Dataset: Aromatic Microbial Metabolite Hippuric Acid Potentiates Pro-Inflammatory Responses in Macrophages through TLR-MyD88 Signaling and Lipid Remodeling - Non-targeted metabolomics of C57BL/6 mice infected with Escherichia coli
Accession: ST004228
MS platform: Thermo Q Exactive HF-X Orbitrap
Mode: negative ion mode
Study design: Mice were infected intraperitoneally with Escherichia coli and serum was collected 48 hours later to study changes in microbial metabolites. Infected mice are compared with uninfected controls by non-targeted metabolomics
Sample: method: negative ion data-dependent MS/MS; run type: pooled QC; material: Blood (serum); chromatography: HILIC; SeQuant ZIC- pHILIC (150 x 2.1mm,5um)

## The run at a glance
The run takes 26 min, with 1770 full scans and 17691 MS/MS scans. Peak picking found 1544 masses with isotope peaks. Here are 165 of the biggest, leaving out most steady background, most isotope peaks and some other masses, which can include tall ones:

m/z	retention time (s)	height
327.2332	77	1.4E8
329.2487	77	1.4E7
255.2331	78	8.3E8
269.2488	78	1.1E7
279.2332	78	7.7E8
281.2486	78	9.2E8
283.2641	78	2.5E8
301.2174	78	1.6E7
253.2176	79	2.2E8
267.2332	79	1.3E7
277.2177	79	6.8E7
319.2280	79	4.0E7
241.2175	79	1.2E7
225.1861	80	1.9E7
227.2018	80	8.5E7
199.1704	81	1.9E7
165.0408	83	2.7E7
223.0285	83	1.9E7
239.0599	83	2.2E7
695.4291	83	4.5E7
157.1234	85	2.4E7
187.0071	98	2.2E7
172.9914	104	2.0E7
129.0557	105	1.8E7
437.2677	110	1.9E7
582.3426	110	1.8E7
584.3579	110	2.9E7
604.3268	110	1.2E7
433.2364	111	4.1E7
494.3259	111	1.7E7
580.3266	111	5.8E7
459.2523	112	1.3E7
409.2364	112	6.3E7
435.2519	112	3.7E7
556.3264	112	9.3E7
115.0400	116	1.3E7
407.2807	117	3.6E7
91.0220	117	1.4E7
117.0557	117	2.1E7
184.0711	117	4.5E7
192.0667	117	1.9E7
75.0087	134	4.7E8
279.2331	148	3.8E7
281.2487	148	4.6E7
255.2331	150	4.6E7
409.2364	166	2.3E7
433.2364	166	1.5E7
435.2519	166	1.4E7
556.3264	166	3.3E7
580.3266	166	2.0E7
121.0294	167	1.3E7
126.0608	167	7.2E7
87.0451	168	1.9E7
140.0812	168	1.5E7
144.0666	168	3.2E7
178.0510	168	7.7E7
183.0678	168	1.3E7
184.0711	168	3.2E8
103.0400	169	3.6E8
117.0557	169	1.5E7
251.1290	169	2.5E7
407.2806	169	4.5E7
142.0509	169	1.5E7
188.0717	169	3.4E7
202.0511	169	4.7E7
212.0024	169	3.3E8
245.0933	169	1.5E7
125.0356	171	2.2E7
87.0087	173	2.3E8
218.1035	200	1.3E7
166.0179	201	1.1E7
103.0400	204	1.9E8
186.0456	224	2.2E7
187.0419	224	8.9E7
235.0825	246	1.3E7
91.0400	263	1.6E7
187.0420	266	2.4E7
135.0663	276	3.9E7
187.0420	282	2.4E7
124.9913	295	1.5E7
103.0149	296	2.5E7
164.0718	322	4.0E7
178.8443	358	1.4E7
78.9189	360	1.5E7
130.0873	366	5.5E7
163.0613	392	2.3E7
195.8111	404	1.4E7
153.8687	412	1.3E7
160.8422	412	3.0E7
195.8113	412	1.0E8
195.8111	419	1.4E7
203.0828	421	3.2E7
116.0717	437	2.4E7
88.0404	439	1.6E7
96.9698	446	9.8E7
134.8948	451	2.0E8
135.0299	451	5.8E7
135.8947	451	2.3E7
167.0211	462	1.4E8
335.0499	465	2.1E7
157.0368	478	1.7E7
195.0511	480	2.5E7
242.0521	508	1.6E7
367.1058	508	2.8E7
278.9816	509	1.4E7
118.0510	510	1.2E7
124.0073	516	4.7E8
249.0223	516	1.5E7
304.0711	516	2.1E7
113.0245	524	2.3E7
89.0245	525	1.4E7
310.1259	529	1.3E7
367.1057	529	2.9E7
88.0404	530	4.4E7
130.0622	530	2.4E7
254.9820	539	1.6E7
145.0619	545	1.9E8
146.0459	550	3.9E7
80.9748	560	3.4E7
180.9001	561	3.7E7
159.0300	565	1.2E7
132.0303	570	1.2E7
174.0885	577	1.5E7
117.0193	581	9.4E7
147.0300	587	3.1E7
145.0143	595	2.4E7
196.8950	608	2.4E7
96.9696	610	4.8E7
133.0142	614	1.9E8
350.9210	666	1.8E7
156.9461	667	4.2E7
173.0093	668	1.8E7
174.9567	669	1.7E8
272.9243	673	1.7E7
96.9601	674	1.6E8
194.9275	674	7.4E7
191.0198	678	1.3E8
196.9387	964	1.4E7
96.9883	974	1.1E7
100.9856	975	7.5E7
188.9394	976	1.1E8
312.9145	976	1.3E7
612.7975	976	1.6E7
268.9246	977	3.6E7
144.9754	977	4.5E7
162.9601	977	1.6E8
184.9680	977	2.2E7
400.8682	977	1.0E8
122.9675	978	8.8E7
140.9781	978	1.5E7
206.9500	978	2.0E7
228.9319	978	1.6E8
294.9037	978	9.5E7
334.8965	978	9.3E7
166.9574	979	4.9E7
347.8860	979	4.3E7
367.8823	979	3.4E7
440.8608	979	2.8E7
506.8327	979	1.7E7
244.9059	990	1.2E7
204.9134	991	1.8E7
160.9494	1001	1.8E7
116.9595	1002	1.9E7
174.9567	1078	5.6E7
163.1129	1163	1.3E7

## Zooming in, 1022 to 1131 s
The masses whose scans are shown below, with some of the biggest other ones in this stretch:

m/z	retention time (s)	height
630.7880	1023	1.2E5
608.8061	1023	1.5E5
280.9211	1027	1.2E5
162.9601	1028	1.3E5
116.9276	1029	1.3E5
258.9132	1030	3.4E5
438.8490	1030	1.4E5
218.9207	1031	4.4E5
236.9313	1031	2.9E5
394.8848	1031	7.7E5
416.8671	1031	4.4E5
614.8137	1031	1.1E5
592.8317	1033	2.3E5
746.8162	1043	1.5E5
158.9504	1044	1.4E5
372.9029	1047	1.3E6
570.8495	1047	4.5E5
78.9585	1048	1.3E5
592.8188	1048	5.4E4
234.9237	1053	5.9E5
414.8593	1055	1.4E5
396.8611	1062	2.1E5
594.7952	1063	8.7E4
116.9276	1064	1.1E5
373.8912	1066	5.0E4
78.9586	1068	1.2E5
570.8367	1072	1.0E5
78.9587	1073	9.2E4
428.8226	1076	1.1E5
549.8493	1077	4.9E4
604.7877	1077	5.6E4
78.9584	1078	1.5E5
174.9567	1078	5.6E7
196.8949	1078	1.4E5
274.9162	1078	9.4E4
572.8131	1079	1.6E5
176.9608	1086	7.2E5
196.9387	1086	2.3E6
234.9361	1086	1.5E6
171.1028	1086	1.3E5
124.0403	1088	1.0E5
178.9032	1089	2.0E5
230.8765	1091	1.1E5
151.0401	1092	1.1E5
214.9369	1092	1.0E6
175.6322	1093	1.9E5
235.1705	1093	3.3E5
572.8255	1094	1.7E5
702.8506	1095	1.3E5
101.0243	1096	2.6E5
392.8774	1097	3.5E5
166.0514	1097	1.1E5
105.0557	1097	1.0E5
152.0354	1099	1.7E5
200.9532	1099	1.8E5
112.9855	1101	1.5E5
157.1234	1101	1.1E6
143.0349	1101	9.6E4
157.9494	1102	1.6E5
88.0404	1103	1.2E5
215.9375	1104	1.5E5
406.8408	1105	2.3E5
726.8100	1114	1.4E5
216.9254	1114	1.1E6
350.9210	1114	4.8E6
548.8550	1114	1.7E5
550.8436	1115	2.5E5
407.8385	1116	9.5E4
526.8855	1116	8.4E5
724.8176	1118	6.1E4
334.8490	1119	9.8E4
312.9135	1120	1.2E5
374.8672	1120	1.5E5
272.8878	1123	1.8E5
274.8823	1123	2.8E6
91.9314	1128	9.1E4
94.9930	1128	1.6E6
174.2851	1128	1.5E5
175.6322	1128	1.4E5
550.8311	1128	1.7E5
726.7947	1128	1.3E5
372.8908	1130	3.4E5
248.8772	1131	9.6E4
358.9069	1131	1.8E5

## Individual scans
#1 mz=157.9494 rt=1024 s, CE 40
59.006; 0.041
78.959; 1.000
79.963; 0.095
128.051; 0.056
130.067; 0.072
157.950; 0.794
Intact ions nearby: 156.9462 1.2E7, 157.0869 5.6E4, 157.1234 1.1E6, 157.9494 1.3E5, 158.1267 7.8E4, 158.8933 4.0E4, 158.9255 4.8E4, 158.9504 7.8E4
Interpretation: Reads as inorganic or metal-containing ion. (p = 0.80) The spectrum may be mixed.

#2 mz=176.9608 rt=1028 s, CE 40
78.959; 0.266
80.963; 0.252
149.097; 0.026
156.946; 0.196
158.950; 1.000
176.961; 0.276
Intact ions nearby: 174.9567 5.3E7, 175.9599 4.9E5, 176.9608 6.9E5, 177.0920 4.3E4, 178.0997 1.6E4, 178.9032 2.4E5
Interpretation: Reads as inorganic or metal-containing ion. (p = 0.80)

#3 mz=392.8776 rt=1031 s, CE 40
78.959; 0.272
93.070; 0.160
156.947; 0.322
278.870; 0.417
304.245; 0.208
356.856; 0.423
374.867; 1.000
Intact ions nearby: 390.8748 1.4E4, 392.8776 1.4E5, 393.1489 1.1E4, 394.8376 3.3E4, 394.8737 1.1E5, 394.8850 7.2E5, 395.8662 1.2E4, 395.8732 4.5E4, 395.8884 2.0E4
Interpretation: Reads as inorganic or metal-containing ion. (p = 0.80)

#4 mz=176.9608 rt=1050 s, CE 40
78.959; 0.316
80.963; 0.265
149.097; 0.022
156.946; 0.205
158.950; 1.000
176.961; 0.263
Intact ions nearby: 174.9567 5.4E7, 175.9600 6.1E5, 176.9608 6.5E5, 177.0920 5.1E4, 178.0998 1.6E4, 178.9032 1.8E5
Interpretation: Reads as inorganic or metal-containing ion. (p = 0.80)

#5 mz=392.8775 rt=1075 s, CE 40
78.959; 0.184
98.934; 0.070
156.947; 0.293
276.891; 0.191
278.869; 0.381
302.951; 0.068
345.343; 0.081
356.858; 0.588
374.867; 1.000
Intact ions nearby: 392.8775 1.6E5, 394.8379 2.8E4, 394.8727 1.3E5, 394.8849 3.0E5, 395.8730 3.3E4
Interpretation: Reads as inorganic or metal-containing ion. (p = 0.80)

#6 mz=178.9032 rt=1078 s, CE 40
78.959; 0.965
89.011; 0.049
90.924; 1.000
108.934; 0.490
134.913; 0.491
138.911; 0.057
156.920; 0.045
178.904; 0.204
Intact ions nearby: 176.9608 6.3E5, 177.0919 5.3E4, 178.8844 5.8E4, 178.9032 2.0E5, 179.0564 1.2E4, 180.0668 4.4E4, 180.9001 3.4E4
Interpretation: Reads as inorganic or metal-containing ion. (p = 0.80)

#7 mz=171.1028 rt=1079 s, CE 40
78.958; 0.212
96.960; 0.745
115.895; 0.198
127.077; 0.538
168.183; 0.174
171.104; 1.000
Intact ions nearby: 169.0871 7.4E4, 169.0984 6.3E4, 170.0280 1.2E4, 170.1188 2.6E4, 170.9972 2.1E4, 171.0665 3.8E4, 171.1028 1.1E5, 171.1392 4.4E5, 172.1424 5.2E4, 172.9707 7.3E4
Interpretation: Best ion formula, uncertain: C9H15O3-. The spectrum may be mixed.

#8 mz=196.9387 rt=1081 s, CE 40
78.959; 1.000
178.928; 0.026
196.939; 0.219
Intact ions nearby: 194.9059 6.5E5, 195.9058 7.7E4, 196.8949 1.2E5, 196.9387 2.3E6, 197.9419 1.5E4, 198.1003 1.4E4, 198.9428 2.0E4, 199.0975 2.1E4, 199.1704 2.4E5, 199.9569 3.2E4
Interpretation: Likely Medronic acid, O=P(O)(O)CP(=O)(O)O (CH6O6P2, [M+Na-2H]-). (p = 0.76). Class: Organic phosphonic acids and derivatives. This ion alone may not settle the call.
Fragment ions:
- 78.959 O3P- metaphosphate
- 196.939 CH4NaO6P2- precursor

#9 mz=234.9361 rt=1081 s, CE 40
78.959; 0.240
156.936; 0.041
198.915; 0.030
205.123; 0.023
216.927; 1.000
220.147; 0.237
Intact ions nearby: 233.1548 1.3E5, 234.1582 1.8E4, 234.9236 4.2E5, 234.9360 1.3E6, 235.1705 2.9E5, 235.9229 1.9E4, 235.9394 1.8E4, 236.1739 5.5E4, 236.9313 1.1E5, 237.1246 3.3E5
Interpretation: Reads as inorganic or metal-containing ion. (p = 0.80)

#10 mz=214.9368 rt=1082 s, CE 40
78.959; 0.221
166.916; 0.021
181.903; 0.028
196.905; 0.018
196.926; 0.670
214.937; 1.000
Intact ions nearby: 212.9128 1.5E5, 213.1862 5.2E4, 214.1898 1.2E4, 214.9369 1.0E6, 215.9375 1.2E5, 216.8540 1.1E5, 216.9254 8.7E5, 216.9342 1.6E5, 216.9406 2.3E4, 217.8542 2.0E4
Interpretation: Reads as inorganic or metal-containing ion. (p = 0.80)

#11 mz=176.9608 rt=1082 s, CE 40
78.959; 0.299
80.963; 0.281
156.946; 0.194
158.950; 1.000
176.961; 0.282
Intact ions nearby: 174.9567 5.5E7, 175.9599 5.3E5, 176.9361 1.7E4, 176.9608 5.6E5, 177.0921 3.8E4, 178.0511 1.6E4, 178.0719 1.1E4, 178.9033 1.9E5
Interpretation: Reads as inorganic or metal-containing ion. (p = 0.80)

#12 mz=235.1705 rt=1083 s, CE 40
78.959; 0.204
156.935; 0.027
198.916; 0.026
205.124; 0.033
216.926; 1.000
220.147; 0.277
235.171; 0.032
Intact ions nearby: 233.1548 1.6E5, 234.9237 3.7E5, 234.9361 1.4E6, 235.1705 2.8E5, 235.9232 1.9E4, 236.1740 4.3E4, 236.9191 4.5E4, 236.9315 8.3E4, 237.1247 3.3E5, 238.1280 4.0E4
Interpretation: The ion is C15H23O2-. Much of the strong signal is not assigned to this ion. The spectrum may be mixed.

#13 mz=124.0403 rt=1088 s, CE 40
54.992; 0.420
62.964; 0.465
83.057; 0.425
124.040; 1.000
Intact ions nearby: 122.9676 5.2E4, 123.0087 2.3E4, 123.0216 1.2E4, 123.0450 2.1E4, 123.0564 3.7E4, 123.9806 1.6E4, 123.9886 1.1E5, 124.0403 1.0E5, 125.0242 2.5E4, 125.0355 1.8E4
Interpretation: Best ion formula, uncertain: C6H6NO2-. Much of the strong signal is not assigned to this ion. The spectrum may be mixed.

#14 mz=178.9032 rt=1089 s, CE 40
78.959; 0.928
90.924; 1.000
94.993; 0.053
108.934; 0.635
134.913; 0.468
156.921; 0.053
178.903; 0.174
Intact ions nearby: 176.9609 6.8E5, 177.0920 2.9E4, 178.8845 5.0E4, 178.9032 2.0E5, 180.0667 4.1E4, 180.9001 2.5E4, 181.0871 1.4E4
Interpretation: Reads as inorganic or metal-containing ion. (p = 0.80)

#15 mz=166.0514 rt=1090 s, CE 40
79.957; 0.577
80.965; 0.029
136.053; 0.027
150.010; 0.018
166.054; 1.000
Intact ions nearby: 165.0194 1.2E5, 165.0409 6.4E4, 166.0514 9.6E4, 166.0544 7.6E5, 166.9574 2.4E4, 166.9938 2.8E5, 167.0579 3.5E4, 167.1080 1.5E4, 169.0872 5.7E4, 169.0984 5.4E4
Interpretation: Likely formula C5H13NO3S ([M-H]-, ion C5H12NO3S-). (p = 0.82). Class: Organic sulfonic acids and derivatives.
Chance of each structure for C5H13NO3S [M-H]-:
- 5-aminopentane-1-sulfonic acid, NCCCCCS(=O)(=O)O 5%
- 2-(propylamino)ethanesulfonic acid, CCCNCCS(=O)(=O)O 5%
- 2-methyl-1-(methylamino)propane-1-sulfonic acid, CNC(C(C)C)S(=O)(=O)O 4%
- 3-amino-2-methylbutane-2-sulfonic acid, CC(N)C(C)(C)S(=O)(=O)O 4%
- none of these 82%
Fragment ions:
- 80.965 HO3S-
- 166.054 C5H12NO3S- precursor

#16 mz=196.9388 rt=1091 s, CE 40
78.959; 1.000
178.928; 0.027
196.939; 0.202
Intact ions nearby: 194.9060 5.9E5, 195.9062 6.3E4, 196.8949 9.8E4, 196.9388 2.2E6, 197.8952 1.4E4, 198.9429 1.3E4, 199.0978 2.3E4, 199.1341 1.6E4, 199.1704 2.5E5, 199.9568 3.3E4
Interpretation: Likely Medronic acid, O=P(O)(O)CP(=O)(O)O (CH6O6P2, [M+Na-2H]-). (p = 0.76). Class: Organic phosphonic acids and derivatives. This ion alone may not settle the call.
Fragment ions:
- 78.959 O3P- metaphosphate
- 196.939 CH4NaO6P2- precursor

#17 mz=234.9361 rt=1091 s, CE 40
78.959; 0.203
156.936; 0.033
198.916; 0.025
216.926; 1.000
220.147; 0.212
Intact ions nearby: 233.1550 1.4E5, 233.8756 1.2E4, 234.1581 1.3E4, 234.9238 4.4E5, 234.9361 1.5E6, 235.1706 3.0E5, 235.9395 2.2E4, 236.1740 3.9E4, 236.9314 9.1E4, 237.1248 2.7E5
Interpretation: Reads as inorganic or metal-containing ion. (p = 0.80)

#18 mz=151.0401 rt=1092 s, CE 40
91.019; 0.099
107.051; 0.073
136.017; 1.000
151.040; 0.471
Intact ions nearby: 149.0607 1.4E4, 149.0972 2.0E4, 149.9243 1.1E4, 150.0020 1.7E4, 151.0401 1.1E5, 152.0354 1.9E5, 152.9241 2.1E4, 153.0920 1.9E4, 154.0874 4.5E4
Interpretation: Likely formula C8H8O3 ([M-H]-, ion C8H7O3-). (p = 0.98).
Chance of each structure for C8H8O3 [M-H]-:
- 2-hydroxy-4-methoxybenzaldehyde, COc1ccc(C=O)c(O)c1 18%
- Methyl salicylate, COC(=O)c1ccccc1O 16%
- Vanillin, COc1cc(C=O)ccc1O 5%
- none of these 61%
Fragment ions:
- 107.051 C7H7O-
- 136.017 C7H4O3-•
- 151.040 C8H7O3- precursor

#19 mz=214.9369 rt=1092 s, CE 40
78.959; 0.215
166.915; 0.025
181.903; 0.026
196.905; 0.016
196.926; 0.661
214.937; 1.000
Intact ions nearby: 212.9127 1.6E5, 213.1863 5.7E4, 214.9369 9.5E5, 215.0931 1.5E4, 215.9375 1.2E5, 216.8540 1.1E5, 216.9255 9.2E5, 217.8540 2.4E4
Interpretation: Reads as inorganic or metal-containing ion. (p = 0.80)

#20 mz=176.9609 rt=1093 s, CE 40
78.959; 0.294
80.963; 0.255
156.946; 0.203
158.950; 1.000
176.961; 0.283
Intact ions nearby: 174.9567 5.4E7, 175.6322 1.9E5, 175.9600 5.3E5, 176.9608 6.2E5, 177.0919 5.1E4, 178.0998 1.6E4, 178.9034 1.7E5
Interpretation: Reads as inorganic or metal-containing ion. (p = 0.80)

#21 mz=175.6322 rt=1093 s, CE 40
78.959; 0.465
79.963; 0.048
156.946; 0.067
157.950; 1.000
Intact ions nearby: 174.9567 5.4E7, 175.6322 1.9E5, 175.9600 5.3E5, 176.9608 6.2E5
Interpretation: Reads as inorganic or metal-containing ion. (p = 0.80) The spectrum may be mixed.

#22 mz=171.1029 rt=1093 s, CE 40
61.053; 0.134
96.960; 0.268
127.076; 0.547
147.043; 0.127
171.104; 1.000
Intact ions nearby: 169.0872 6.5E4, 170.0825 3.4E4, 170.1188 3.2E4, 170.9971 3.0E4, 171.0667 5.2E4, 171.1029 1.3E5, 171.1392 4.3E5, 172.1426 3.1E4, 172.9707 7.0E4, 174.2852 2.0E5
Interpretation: The ion is C9H15O3-. (p = 0.97).
Fragment ions:
- 127.076 C7H11O2-
- 171.104 C9H15O3- precursor

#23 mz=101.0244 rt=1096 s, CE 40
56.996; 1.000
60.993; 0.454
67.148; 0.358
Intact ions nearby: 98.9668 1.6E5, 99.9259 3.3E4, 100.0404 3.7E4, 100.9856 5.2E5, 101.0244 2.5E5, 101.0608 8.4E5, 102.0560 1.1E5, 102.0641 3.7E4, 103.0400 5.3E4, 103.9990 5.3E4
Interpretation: The ion is C4H5O3-. This ion alone may not settle the call. The spectrum may be mixed.

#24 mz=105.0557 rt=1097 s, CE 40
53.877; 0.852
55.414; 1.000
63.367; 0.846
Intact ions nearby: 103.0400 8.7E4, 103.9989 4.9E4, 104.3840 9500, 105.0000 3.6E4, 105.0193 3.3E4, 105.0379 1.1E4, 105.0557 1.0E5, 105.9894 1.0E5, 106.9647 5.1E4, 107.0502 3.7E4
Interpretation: Best ion formula, uncertain: C4H9O3-. This ion alone may not settle the call. Much of the strong signal is not assigned to this ion.

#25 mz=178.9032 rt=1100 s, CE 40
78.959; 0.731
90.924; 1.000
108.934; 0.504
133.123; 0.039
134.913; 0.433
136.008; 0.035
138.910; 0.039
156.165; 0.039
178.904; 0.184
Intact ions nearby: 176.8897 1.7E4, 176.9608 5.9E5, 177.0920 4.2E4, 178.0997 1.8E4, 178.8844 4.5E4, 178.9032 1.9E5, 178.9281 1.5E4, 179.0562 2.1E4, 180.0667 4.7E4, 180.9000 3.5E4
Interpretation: Reads as inorganic or metal-containing ion. (p = 0.80)

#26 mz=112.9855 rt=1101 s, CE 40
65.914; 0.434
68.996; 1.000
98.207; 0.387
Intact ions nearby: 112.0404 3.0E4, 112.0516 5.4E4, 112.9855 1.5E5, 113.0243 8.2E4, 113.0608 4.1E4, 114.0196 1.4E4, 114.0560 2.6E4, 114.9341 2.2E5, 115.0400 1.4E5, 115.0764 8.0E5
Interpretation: Tentatively Trifluoroacetic acid, O=C(O)C(F)(F)F (C2HF3O2, [M-H]-). (p = 0.65). Class: Carboxylic acids and derivatives. A better scan would help confirm this.
Chance of each structure for C2HF3O2 [M-H]-:
- Trifluoroacetic acid, O=C(O)C(F)(F)F 65%
- 2,2-difluoro-2-hydroxyacetyl fluoride, O=C(F)C(O)(F)F 4%
- 3,3,4-trifluorodioxetane, FC1OOC1(F)F 3%
- none of these 28%
Fragment ions:
- 68.996 CF3-

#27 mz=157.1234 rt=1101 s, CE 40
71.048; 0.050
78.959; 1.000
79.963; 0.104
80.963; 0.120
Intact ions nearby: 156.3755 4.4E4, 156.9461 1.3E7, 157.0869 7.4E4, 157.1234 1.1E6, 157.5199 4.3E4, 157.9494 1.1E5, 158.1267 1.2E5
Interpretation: Best ion formula, uncertain: C9H17O2-. Much of the strong signal is not assigned to this ion. The spectrum may be mixed.

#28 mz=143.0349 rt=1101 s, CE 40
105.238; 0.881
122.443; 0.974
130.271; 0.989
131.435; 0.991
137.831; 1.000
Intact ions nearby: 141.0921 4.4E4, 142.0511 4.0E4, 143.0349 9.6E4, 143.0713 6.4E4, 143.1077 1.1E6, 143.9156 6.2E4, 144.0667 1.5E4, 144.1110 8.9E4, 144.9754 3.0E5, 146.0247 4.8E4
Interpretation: Best ion formula, uncertain: C6H7O4-. This ion alone may not settle the call. The spectrum may be mixed.

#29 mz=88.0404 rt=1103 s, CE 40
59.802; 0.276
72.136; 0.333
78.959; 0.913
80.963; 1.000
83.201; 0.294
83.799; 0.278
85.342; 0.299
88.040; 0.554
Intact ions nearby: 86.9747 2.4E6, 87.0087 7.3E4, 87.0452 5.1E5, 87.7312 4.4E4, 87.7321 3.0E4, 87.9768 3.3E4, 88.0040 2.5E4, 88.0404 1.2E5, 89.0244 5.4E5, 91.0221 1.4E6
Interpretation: Likely formula C3H7NO2 ([M-H]-, ion C3H6NO2-). Much of the strong signal is not assigned to this ion. The spectrum may be mixed.

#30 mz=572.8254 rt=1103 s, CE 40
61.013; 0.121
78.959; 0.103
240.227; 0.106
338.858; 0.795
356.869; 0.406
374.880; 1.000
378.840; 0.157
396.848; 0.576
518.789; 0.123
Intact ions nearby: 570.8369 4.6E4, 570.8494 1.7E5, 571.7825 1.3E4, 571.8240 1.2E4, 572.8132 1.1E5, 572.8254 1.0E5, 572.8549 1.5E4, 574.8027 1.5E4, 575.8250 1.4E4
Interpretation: Reads as inorganic or metal-containing ion. (p = 0.80) The spectrum may be mixed.

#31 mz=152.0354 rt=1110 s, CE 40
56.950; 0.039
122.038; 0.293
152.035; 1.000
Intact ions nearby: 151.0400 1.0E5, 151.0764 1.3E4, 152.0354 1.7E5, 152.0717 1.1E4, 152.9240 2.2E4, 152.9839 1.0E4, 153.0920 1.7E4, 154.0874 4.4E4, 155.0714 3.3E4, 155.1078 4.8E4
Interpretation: The ion is C7H6NO3-. A better scan would help confirm this.

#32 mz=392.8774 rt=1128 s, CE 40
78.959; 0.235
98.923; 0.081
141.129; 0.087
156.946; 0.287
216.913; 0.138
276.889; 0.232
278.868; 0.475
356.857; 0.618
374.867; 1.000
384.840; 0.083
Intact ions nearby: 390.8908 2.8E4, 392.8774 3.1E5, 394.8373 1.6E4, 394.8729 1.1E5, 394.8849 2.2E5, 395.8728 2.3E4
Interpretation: Reads as inorganic or metal-containing ion. (p = 0.80)

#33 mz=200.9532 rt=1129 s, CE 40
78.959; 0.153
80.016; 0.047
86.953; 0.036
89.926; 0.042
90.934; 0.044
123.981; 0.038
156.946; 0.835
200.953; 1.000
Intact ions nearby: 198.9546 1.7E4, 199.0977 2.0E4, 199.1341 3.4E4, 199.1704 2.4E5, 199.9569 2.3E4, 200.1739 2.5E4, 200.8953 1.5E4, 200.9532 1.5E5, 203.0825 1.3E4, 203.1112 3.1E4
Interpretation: Reads as inorganic or metal-containing ion. (p = 0.65)

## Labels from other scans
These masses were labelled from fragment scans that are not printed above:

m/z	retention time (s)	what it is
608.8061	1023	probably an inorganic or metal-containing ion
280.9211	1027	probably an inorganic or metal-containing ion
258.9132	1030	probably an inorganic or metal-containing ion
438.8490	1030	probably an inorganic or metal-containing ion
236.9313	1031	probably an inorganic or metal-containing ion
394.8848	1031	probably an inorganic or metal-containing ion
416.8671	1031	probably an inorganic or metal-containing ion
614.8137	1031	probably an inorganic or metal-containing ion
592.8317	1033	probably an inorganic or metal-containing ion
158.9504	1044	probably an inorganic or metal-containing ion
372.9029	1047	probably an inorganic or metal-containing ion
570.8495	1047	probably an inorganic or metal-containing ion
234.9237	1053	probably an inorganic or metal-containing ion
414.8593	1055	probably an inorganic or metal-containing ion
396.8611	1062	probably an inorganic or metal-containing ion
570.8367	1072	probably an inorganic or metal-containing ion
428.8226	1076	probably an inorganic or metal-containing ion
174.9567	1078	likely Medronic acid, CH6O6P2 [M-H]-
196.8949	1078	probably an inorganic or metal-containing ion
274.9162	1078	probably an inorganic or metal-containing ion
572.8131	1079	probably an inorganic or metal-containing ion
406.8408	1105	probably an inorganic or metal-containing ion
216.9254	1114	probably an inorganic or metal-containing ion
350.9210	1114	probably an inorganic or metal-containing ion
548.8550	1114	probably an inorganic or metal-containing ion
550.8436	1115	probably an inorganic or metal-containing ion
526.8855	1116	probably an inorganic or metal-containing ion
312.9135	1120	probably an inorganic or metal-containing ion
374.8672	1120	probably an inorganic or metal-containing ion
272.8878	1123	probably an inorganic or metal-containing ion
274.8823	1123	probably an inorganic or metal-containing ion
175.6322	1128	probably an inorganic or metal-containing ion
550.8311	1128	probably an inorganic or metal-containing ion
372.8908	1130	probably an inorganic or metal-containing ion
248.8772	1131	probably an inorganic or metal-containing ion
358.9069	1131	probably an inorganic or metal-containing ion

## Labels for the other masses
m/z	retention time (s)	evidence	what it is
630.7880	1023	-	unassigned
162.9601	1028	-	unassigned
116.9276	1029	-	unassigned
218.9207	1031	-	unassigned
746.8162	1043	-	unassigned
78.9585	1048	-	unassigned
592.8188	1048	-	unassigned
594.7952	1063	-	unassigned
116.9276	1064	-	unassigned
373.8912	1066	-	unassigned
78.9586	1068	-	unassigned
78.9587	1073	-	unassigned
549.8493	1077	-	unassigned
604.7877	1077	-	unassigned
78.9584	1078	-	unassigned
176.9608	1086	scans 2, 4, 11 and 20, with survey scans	probably an isotope peak of 174.9567
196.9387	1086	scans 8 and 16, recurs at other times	likely Medronic acid, CH6O6P2 [M+Na-2H]- (perhaps background, or a peak's tail)
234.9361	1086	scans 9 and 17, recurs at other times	probably an inorganic or metal-containing ion (perhaps background, or a peak's tail)
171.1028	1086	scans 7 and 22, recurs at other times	tentatively C9H15O3- (the spectrum may be mixed) (perhaps background, or a peak's tail)
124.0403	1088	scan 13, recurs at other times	tentatively C6H6NO2- (the spectrum may be mixed) (perhaps background, or a peak's tail)
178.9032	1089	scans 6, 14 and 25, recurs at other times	probably an inorganic or metal-containing ion (perhaps background, or a peak's tail)
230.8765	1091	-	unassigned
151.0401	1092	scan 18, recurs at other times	probably C8H8O3 [M-H]- (perhaps background, or a peak's tail)
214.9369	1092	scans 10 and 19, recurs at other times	probably an inorganic or metal-containing ion (perhaps background, or a peak's tail)
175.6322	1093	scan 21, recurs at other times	probably an inorganic or metal-containing ion (perhaps background, or a peak's tail)
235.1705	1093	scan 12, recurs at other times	probably C15H23O2- (the spectrum may be mixed) (perhaps background, or a peak's tail)
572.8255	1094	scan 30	probably an inorganic or metal-containing ion
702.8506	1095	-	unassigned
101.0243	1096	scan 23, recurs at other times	probably C4H5O3- (the spectrum may be mixed) (perhaps background, or a peak's tail)
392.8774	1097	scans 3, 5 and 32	probably an inorganic or metal-containing ion
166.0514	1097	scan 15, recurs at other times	probably C5H13NO3S [M-H]- (perhaps background, or a peak's tail)
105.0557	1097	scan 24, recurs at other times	tentatively C4H9O3- (the spectrum may be mixed) (perhaps background, or a peak's tail)
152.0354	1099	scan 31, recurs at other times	probably C7H6NO3- (perhaps background, or a peak's tail)
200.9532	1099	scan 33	probably an inorganic or metal-containing ion
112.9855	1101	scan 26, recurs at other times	tentatively Trifluoroacetic acid, C2HF3O2 [M-H]-, usually a lab contaminant (perhaps background, or a peak's tail)
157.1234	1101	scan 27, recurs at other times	tentatively C9H17O2- (the spectrum may be mixed) (perhaps background, or a peak's tail)
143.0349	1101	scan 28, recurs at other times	tentatively C6H7O4- (the spectrum may be mixed) (perhaps background, or a peak's tail)
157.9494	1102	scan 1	probably an inorganic or metal-containing ion
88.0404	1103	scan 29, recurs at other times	probably C3H7NO2 [M-H]- (the spectrum may be mixed) (perhaps background, or a peak's tail)
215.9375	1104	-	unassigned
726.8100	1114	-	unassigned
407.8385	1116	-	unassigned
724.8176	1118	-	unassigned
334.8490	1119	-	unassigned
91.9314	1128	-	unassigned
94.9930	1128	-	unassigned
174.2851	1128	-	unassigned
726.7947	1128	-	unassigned